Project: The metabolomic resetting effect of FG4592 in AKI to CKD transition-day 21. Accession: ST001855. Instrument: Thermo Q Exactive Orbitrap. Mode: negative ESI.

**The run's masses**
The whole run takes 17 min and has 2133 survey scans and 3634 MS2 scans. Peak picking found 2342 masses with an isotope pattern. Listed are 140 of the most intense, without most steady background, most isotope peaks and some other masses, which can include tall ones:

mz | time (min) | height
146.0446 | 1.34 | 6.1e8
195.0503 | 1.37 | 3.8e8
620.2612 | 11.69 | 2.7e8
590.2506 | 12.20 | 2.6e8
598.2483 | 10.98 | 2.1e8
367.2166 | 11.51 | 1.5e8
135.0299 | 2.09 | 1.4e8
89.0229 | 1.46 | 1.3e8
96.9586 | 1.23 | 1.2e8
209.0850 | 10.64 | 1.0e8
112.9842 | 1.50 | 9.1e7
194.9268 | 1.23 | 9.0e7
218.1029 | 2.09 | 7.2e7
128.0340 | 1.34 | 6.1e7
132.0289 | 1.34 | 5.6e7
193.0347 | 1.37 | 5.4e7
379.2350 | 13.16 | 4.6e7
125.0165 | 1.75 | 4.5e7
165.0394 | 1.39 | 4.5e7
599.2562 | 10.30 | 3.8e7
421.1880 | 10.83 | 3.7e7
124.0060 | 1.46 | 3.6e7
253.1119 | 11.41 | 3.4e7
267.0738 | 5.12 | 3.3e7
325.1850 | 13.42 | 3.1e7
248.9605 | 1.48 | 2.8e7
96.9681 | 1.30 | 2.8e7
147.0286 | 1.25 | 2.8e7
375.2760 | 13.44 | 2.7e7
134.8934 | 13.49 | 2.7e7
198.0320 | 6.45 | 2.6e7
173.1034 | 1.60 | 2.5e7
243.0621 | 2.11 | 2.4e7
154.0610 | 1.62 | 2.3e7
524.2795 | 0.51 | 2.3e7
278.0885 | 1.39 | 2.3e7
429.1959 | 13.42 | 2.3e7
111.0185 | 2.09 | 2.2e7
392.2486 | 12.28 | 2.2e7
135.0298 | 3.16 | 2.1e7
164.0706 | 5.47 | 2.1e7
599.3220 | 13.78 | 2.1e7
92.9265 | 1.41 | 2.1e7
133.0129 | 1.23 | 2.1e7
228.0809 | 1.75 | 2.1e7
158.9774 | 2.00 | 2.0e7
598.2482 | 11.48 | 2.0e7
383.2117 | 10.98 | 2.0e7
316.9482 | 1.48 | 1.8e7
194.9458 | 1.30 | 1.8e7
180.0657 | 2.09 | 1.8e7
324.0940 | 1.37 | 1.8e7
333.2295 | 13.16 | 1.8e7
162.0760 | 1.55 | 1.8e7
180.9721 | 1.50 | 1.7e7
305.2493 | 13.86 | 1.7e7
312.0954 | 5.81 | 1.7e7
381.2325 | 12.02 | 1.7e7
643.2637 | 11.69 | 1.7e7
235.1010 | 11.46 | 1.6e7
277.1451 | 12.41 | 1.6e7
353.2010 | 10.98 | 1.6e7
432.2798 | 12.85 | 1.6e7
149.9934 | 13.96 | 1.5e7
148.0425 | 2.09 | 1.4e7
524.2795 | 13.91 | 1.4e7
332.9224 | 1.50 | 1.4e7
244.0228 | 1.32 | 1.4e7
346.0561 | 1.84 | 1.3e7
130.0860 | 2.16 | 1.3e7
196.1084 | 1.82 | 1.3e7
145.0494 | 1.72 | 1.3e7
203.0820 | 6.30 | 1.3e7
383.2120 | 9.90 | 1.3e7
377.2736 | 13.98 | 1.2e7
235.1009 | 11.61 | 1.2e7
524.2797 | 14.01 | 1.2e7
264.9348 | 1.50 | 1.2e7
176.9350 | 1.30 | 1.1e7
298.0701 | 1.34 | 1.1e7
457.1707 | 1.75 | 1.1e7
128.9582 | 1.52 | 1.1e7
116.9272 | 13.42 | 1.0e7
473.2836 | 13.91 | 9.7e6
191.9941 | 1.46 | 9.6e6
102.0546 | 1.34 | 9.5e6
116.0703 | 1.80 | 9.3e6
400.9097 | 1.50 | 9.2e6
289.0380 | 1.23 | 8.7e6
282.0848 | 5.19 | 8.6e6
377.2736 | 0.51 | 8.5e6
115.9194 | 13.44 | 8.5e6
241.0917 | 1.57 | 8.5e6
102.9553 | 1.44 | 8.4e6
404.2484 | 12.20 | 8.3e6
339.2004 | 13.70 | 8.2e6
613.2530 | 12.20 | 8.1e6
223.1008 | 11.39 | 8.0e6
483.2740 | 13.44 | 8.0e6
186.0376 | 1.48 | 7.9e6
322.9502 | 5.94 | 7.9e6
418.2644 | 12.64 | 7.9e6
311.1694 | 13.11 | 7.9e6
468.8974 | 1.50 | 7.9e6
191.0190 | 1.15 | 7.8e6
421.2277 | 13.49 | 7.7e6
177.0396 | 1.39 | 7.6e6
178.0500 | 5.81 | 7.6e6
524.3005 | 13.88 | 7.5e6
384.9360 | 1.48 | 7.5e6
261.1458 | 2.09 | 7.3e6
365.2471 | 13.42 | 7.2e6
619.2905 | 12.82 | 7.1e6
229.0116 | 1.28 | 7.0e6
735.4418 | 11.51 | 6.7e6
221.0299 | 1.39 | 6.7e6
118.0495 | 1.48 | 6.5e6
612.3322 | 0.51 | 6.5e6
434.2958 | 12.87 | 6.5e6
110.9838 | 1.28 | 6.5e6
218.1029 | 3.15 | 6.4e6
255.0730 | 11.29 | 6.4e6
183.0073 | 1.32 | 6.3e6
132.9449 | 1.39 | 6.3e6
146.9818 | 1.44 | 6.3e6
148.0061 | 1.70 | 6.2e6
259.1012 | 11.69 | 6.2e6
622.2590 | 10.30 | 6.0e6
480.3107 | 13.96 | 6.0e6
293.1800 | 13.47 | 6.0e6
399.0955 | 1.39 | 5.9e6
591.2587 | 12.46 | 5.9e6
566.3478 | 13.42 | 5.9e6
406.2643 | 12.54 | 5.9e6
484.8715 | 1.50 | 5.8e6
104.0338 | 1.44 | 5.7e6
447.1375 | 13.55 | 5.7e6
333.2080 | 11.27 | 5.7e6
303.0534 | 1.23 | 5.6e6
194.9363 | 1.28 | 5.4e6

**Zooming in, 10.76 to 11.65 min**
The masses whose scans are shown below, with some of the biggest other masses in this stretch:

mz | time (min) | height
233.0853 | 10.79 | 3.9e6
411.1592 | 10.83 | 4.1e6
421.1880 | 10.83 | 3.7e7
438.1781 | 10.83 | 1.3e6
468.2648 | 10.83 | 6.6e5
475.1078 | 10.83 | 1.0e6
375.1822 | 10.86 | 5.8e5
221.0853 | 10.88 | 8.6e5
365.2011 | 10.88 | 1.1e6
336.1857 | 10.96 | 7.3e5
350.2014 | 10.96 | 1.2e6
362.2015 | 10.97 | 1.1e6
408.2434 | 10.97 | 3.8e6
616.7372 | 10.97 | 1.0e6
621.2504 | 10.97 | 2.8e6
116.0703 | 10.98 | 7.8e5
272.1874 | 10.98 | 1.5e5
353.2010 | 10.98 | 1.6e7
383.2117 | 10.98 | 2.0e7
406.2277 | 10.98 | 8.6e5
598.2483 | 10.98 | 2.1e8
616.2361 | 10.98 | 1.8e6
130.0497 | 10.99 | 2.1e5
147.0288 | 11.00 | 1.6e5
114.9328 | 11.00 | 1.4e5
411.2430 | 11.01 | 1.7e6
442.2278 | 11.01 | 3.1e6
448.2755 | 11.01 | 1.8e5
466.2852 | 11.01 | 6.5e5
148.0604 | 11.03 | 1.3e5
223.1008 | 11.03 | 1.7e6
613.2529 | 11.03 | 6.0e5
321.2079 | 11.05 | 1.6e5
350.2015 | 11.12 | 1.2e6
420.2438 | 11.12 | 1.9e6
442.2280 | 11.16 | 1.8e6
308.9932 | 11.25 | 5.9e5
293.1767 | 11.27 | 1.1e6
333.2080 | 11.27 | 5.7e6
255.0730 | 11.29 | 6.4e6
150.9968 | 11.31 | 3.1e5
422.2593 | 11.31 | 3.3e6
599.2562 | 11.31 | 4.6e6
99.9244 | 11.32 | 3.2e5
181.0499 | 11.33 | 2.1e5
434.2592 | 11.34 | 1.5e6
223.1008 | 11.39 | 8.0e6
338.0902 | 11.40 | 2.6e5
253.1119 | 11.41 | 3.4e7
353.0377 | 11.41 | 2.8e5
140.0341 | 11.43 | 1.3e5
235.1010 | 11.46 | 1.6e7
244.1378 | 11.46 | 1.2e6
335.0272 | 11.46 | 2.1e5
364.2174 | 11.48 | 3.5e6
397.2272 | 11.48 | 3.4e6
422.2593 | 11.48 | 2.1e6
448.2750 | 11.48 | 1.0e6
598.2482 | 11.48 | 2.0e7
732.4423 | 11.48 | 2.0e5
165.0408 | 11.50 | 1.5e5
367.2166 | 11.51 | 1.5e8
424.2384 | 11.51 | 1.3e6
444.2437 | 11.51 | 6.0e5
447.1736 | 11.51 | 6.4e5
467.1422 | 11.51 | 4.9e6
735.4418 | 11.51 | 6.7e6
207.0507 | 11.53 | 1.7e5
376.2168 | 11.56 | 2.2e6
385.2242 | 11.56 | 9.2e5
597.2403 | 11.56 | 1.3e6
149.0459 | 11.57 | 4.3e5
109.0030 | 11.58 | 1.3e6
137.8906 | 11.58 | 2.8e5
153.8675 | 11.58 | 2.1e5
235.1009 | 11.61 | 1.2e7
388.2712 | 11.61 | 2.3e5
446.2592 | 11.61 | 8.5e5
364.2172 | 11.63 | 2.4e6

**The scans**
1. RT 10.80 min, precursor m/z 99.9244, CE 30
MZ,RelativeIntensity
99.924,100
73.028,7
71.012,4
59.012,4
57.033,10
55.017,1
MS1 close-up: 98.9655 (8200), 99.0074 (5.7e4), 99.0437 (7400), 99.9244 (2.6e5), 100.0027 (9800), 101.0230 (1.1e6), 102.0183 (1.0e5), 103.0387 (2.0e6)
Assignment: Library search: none. No formula scored well.

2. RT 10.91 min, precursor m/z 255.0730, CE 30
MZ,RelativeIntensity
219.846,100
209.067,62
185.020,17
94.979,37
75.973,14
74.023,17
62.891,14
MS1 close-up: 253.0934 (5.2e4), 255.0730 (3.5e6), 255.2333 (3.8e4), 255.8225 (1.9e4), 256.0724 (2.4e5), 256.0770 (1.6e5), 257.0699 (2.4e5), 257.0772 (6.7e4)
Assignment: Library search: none. No formula scored well. Mass differences fit CH2O2 to 209.067. By mass alone: 74.023 C2H4NO2-. Possible markers: 74.023 (glycinate).

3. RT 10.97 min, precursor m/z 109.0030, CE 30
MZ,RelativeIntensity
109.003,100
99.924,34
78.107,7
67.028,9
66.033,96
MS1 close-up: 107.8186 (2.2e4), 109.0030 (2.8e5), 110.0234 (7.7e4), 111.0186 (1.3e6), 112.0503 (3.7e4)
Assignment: Ion formula probably C4HN2O2-. May be an in-source fragment.

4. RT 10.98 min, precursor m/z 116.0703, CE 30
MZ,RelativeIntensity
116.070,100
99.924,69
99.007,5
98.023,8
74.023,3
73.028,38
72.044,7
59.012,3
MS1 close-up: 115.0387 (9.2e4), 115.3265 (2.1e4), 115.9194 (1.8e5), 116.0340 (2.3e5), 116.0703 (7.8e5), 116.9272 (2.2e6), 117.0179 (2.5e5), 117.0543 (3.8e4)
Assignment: The ion is C5H10NO2-.

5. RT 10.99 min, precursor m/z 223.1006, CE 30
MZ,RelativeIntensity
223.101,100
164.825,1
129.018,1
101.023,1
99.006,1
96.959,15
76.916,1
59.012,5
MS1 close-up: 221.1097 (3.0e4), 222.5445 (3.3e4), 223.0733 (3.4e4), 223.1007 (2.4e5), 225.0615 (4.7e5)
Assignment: Ion formula probably C9H19O4S-. (p = 0.64) Class: Organic sulfuric acids and derivatives.

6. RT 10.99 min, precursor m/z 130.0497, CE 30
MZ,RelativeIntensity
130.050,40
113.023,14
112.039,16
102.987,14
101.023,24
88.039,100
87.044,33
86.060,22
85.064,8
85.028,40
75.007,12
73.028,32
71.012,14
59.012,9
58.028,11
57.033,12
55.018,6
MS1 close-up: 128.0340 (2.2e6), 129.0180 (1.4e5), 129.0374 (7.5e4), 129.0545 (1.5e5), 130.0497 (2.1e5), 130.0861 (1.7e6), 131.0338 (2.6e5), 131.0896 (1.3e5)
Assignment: Ion C5H8NO3-, likely [M-H]- of C5H9NO3; structure open. (p = 0.89) The spectrum may be mixed.

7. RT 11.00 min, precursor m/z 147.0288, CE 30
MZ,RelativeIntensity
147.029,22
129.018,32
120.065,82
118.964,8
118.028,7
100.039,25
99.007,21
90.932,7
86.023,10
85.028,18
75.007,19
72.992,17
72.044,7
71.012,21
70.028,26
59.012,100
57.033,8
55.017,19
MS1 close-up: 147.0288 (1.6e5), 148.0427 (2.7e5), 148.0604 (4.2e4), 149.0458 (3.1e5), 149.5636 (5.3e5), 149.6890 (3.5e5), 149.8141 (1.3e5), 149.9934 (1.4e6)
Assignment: Ion formula probably C5H7O5-. (p = 0.71)

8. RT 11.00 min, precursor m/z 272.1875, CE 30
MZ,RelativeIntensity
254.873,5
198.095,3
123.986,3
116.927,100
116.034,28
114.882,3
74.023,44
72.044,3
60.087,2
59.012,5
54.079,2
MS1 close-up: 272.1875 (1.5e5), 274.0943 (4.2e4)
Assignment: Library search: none. No formula scored well. By mass alone: 116.034 C4H6NO3-, 74.023 C2H4NO2-. Possible markers: 74.023 (glycinate).

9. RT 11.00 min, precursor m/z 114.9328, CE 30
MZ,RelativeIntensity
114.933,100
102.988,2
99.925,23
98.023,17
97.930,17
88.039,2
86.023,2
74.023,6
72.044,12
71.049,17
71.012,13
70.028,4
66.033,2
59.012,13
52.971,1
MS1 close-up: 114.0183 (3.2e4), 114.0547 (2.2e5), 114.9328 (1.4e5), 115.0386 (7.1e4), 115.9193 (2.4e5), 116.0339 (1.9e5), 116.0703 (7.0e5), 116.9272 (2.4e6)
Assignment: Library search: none. No formula scored well.

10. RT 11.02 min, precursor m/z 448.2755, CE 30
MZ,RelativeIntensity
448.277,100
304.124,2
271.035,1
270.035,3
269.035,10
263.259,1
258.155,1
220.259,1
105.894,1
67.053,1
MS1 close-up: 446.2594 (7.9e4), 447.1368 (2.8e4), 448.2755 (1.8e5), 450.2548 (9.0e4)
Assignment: Ion formula probably C19H38N5O7-.

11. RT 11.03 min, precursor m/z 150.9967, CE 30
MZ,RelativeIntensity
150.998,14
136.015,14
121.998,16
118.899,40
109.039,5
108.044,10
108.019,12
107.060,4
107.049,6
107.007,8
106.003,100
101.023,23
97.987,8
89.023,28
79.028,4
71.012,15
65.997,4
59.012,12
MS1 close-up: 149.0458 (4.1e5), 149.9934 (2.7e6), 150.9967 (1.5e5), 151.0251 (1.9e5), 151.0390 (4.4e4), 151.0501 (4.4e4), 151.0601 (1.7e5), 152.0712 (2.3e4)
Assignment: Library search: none. No formula scored well. The spectrum may be mixed.

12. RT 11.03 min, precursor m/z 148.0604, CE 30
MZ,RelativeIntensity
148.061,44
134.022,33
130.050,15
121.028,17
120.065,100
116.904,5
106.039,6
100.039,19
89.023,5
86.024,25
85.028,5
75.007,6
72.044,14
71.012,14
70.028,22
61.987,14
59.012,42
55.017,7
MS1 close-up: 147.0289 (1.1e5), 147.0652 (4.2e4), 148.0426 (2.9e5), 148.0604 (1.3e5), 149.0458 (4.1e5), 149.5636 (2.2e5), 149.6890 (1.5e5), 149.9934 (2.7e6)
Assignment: Ion formula probably C5H10NO4-. (p = 0.53) The spectrum may be mixed.

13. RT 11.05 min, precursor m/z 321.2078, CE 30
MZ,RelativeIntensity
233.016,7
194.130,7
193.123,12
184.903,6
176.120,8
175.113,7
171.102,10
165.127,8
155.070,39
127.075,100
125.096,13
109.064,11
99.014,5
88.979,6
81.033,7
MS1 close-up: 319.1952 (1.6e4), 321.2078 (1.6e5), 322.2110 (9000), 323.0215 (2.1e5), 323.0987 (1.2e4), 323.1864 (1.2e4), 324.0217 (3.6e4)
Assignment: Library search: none. Tentative formulas, best first: C19H29O4-, score 0.49; C16H33O4S-, score 0.13.

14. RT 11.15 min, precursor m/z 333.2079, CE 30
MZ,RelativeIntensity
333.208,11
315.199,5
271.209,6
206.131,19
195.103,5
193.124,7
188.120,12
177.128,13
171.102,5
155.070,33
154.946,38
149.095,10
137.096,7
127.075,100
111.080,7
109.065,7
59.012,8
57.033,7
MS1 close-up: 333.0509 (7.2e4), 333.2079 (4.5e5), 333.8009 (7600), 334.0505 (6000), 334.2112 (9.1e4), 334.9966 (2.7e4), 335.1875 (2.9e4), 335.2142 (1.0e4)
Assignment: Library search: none. No formula scored well. By mass alone: 59.012 C2H3O2-, 57.033 C3H5O-.

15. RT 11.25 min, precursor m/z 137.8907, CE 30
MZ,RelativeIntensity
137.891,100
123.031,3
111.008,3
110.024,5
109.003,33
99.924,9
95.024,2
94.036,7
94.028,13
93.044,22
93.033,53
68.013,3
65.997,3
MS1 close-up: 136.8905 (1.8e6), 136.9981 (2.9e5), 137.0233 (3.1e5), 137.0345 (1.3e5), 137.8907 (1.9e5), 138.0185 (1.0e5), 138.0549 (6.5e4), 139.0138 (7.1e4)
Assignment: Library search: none. No formula scored well. The spectrum may be mixed.

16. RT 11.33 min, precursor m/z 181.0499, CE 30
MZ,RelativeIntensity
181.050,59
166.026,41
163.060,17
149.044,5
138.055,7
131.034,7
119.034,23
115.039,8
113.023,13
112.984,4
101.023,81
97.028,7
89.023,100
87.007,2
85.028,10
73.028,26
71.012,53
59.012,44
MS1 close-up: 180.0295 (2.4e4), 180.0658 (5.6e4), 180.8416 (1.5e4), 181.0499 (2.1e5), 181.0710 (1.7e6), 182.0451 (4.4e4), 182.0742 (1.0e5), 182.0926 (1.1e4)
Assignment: The ion is C9H9O4-. (p = 1.00)

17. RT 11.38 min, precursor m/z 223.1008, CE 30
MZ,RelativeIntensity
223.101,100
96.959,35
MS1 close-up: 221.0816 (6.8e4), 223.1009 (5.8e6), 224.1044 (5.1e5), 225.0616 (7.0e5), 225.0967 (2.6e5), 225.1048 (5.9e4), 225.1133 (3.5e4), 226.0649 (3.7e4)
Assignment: Ion C9H19O4S-, likely [M-H]- of C9H20O4S; structure open. (p = 0.99). Class: Organic sulfuric acids and derivatives.
Ranked candidates for C9H20O4S [M-H]-: Monononyl sulfate, CCCCCCCCCOS(=O)(=O)O, p=0.11; 7-methyloctyl hydrogen sulfate, CC(C)CCCCCCOS(=O)(=O)O, p=0.03; 3-methyloctyl hydrogen sulfate, CCCCCC(C)CCOS(=O)(=O)O, p=0.03; not listed, p=0.83

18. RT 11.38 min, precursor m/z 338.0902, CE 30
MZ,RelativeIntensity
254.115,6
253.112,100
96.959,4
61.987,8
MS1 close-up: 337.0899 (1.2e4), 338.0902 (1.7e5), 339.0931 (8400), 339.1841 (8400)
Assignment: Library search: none. Tentative formulas, best first: C12H20NO8S-, score 0.14.

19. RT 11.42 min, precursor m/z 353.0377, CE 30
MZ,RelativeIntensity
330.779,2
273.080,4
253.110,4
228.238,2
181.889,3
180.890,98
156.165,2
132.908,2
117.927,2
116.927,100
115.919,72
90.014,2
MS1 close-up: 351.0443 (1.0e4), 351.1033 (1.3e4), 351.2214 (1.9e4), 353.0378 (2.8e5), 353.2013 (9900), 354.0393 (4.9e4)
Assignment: Reads as inorganic or metal-containing ion. (p = 0.65)

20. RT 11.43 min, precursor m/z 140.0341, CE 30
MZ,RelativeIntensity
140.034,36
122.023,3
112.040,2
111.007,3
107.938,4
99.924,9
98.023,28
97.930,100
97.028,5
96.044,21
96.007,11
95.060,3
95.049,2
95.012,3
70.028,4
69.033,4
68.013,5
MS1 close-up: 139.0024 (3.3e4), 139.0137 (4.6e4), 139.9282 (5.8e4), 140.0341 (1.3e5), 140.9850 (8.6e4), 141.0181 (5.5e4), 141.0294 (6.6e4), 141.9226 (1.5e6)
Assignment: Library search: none. No formula scored well. Mass differences fit C2H2O to 98.023, CO2 to 96.044.

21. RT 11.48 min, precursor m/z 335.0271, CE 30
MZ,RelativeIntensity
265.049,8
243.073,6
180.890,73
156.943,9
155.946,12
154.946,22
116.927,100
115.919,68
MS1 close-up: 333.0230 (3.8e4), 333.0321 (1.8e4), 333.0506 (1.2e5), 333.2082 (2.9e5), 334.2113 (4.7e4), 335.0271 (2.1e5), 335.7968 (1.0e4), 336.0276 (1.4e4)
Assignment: Reads as inorganic or metal-containing ion. (p = 0.65)

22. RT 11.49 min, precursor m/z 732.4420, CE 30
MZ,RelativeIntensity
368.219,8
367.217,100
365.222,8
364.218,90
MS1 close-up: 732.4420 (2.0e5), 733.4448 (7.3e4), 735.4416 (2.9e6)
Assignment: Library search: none. Tentative formulas, best first: C37H67NO11P-, score 0.70. The first would be C37H68NO11P as [M-H]-.

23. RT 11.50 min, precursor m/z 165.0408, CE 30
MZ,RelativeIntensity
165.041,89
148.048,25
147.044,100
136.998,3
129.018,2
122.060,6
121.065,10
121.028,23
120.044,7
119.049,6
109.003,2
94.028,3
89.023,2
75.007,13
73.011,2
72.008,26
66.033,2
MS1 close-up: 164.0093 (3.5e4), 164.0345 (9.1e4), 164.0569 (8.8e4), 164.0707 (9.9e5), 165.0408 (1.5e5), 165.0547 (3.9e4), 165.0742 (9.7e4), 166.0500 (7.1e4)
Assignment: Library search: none. No formula scored well. By mass alone: 75.007 C2H3O3-, 72.008 C2H2NO2-. The spectrum may be mixed.

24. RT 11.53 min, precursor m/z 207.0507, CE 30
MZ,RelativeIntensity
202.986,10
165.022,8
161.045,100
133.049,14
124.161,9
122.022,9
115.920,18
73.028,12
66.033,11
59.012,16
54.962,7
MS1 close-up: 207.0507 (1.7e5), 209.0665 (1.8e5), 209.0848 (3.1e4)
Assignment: The ion is C7H11O7-. A better scan would help confirm this. (p = 0.98)

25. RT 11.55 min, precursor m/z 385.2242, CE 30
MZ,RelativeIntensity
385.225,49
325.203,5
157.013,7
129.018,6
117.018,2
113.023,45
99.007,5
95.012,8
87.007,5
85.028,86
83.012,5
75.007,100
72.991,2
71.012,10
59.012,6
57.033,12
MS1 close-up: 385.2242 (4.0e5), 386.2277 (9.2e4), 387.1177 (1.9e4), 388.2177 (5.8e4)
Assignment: Ion C20H33O7-, likely [M-H]- of C20H34O7; structure open. (p = 0.99)

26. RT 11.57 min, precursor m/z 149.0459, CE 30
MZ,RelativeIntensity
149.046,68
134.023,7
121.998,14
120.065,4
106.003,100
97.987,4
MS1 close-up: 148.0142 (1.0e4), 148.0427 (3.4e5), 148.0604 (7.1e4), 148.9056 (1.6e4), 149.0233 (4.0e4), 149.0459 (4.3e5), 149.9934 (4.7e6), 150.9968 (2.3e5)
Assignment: The ion is best explained as C6H5N4O-.

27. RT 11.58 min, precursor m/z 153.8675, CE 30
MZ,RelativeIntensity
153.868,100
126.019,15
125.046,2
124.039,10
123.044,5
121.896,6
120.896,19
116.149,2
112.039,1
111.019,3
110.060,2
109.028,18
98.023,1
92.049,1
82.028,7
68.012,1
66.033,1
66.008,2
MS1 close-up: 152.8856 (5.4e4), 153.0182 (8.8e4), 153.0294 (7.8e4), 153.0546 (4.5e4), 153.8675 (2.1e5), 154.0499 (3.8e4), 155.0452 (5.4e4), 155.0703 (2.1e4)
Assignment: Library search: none. No formula scored well.

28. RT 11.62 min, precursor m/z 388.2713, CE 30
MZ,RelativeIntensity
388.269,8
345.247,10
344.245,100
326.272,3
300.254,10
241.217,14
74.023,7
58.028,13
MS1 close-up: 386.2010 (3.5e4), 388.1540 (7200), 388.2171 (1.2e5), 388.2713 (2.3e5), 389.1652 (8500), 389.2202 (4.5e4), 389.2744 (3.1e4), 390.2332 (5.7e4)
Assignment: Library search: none. No formula scored well. By mass alone: 74.023 C2H4NO2-, 58.028 C2H4NO-.

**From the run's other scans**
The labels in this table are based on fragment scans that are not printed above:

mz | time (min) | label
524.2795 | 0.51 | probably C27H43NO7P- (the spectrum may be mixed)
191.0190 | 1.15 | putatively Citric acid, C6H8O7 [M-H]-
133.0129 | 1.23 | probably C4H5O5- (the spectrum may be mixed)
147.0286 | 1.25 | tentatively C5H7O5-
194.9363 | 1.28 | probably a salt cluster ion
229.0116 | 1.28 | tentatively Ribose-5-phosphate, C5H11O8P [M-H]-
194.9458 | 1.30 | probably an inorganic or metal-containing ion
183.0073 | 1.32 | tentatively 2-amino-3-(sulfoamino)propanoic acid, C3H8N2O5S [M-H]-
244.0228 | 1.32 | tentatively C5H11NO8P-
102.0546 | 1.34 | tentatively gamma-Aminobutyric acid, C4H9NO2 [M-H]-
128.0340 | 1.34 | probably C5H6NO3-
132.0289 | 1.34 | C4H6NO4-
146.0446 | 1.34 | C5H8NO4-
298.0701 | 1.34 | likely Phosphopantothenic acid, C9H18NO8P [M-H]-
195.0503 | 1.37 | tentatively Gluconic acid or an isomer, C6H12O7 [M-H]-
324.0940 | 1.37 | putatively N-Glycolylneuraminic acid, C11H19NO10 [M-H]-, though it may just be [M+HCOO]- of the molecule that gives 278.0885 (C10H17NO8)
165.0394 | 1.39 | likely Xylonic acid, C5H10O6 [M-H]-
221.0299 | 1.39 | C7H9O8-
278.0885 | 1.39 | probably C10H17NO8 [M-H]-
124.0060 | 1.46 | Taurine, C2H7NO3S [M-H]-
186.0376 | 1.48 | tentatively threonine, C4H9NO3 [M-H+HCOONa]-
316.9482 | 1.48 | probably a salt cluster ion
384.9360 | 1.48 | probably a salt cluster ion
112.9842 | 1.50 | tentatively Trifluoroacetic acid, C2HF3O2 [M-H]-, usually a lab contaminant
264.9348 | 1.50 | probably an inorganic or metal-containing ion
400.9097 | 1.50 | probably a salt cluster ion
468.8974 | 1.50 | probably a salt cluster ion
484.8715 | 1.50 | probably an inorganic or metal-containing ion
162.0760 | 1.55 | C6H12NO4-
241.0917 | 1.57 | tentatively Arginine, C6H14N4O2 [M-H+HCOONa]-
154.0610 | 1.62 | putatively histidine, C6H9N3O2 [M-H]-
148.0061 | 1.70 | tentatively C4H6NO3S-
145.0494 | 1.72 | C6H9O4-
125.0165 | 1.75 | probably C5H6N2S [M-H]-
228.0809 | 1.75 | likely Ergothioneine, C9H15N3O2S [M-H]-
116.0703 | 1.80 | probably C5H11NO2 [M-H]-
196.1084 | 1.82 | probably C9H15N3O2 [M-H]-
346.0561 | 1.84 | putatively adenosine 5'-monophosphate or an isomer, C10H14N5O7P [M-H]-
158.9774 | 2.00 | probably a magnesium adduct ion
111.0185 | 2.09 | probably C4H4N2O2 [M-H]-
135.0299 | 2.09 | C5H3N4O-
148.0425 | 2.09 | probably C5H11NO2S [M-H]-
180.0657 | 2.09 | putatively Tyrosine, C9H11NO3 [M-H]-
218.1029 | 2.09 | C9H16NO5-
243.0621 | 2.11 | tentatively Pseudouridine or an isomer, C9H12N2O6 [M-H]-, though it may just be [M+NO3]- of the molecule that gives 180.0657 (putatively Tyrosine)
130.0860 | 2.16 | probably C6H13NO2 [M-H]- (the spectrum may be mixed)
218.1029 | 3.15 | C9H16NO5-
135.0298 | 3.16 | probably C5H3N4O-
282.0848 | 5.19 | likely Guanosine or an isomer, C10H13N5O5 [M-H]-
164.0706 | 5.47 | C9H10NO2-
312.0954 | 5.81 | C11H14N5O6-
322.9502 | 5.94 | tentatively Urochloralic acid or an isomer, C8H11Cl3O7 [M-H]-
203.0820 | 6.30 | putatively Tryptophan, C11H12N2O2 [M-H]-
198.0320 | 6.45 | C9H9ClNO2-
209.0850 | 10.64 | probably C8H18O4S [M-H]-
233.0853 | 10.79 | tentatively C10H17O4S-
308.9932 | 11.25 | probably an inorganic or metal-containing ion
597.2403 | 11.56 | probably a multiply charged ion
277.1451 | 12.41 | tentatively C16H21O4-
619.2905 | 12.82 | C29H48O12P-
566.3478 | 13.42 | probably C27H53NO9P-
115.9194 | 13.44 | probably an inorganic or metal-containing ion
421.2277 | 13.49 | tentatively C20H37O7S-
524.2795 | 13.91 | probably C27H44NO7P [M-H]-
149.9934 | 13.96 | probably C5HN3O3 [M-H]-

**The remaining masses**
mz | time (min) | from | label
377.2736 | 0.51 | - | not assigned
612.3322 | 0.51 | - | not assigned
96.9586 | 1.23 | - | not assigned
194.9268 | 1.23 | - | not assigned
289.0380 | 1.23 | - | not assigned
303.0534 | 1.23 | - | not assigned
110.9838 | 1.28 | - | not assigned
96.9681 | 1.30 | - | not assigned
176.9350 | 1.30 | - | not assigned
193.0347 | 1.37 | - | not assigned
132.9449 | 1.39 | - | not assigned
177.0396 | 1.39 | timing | probably [M-H-H2O]- of the molecule that gives 195.0503 (tentatively Gluconic acid or an isomer)
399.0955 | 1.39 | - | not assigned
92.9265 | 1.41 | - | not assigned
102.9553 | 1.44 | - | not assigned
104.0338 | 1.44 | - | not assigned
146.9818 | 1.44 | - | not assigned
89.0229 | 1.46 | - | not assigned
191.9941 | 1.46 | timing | probably [M-H+HCOONa]- of the molecule that gives 124.0060 (Taurine)
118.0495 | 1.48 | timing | probably [M-H]- of the molecule that gives 186.0376 (tentatively threonine)
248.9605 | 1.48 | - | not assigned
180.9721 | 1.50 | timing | probably [M-H+HCOONa]- of the molecule that gives 112.9842 (tentatively Trifluoroacetic acid), usually a lab contaminant
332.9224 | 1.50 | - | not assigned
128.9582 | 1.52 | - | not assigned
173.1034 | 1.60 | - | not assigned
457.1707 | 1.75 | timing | probably [2M-H]- of the molecule that gives 228.0809 (likely Ergothioneine)
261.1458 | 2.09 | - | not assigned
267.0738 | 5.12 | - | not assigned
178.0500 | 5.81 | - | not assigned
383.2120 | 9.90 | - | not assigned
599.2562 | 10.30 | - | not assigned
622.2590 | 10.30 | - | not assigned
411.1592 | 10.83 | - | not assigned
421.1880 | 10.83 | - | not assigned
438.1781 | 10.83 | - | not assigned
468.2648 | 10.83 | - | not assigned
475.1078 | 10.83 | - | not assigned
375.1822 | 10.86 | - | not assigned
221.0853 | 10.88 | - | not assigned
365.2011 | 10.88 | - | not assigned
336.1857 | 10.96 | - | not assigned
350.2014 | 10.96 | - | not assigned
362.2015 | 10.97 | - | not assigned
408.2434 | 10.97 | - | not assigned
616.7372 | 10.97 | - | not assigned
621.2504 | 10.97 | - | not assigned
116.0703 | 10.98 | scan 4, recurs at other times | probably C5H10NO2- (perhaps background, or a peak's tail)
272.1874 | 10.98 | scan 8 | not assigned
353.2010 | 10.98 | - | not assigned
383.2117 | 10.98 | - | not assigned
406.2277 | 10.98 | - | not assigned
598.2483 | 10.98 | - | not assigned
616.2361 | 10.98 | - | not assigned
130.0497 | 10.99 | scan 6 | probably C5H9NO3 [M-H]- (the spectrum may be mixed)
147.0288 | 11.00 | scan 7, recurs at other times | tentatively C5H7O5- (perhaps background, or a peak's tail)
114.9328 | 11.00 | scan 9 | not assigned
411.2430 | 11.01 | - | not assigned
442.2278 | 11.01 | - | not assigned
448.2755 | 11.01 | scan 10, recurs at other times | tentatively C19H38N5O7- (perhaps background, or a peak's tail)
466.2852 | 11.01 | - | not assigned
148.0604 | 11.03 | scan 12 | tentatively C5H10NO4- (the spectrum may be mixed)
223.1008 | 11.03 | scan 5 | tentatively C9H19O4S-
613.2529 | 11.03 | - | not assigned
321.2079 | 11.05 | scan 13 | not assigned
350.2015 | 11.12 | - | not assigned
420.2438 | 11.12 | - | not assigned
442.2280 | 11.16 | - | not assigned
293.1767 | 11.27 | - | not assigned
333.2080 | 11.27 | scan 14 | not assigned
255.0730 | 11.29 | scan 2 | not assigned
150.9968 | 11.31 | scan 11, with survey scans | probably an isotope peak of 149.9934
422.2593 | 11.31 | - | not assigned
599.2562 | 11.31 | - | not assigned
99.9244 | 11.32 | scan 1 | not assigned
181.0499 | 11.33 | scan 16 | C9H9O4-
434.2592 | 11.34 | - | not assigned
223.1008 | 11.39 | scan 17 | probably C9H20O4S [M-H]-
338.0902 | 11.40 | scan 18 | not assigned
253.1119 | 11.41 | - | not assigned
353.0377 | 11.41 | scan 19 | probably an inorganic or metal-containing ion
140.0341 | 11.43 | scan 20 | not assigned
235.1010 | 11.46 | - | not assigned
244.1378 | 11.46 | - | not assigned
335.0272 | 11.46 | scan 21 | probably an inorganic or metal-containing ion
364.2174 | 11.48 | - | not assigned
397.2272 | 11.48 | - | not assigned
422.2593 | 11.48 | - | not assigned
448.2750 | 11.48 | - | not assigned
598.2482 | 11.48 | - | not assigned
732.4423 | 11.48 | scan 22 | not assigned
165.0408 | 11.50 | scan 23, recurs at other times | not assigned (perhaps background, or a peak's tail)
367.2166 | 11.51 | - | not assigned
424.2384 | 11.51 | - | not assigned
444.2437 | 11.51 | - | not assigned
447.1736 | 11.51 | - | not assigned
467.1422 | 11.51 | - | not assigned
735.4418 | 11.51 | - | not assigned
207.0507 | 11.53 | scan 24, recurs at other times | probably C7H11O7- (perhaps background, or a peak's tail)
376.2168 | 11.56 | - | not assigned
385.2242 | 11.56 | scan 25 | probably C20H34O7 [M-H]-
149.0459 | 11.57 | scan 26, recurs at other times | C6H5N4O- (perhaps background, or a peak's tail)
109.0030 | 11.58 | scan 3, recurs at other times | tentatively C4HN2O2- (perhaps background, or a peak's tail)
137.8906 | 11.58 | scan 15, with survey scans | probably an isotope peak of 135.8936
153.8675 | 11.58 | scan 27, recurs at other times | not assigned (perhaps background, or a peak's tail)
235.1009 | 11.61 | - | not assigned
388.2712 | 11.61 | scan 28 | not assigned
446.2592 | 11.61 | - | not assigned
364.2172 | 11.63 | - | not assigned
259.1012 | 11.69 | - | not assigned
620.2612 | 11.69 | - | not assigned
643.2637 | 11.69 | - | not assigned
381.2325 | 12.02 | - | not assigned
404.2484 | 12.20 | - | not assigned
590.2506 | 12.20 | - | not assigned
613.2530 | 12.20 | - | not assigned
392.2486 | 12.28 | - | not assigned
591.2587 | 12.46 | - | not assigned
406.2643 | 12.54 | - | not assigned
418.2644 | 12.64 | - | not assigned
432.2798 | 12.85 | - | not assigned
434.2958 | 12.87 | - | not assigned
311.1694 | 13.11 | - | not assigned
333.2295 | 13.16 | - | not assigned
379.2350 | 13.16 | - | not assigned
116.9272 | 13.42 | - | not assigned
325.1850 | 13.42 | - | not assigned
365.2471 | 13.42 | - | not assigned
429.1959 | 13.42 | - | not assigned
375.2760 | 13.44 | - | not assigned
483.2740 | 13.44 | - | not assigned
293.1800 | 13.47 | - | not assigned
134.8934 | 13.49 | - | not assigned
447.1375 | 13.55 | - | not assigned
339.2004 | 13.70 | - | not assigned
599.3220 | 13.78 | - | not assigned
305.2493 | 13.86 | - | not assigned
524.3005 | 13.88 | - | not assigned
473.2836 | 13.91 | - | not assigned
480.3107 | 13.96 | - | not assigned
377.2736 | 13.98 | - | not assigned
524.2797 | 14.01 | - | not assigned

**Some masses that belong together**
- At 1.37 min, 2 masses probably come from one molecule, tentatively Gluconic acid or an isomer (C6H12O7): 195.0503 [M-H]- and 177.0396 [M-H-H2O]-.
- At 1.46 min, 2 masses probably come from one molecule, Taurine (C2H7NO3S): 124.0060 [M-H]- and 191.9941 [M-H+HCOONa]-.
- At 1.48 min, 2 masses probably come from one molecule, tentatively threonine (C4H9NO3): 186.0376 [M-H+HCOONa]- and 118.0495 [M-H]-.
- At 1.50 min, 2 masses probably come from one molecule, tentatively Trifluoroacetic acid (C2HF3O2), usually a lab contaminant: 112.9842 [M-H]- and 180.9721 [M-H+HCOONa]-.
- At 1.75 min, 2 masses probably come from one molecule, likely Ergothioneine (C9H15N3O2S): 228.0809 [M-H]- and 457.1707 [2M-H]-.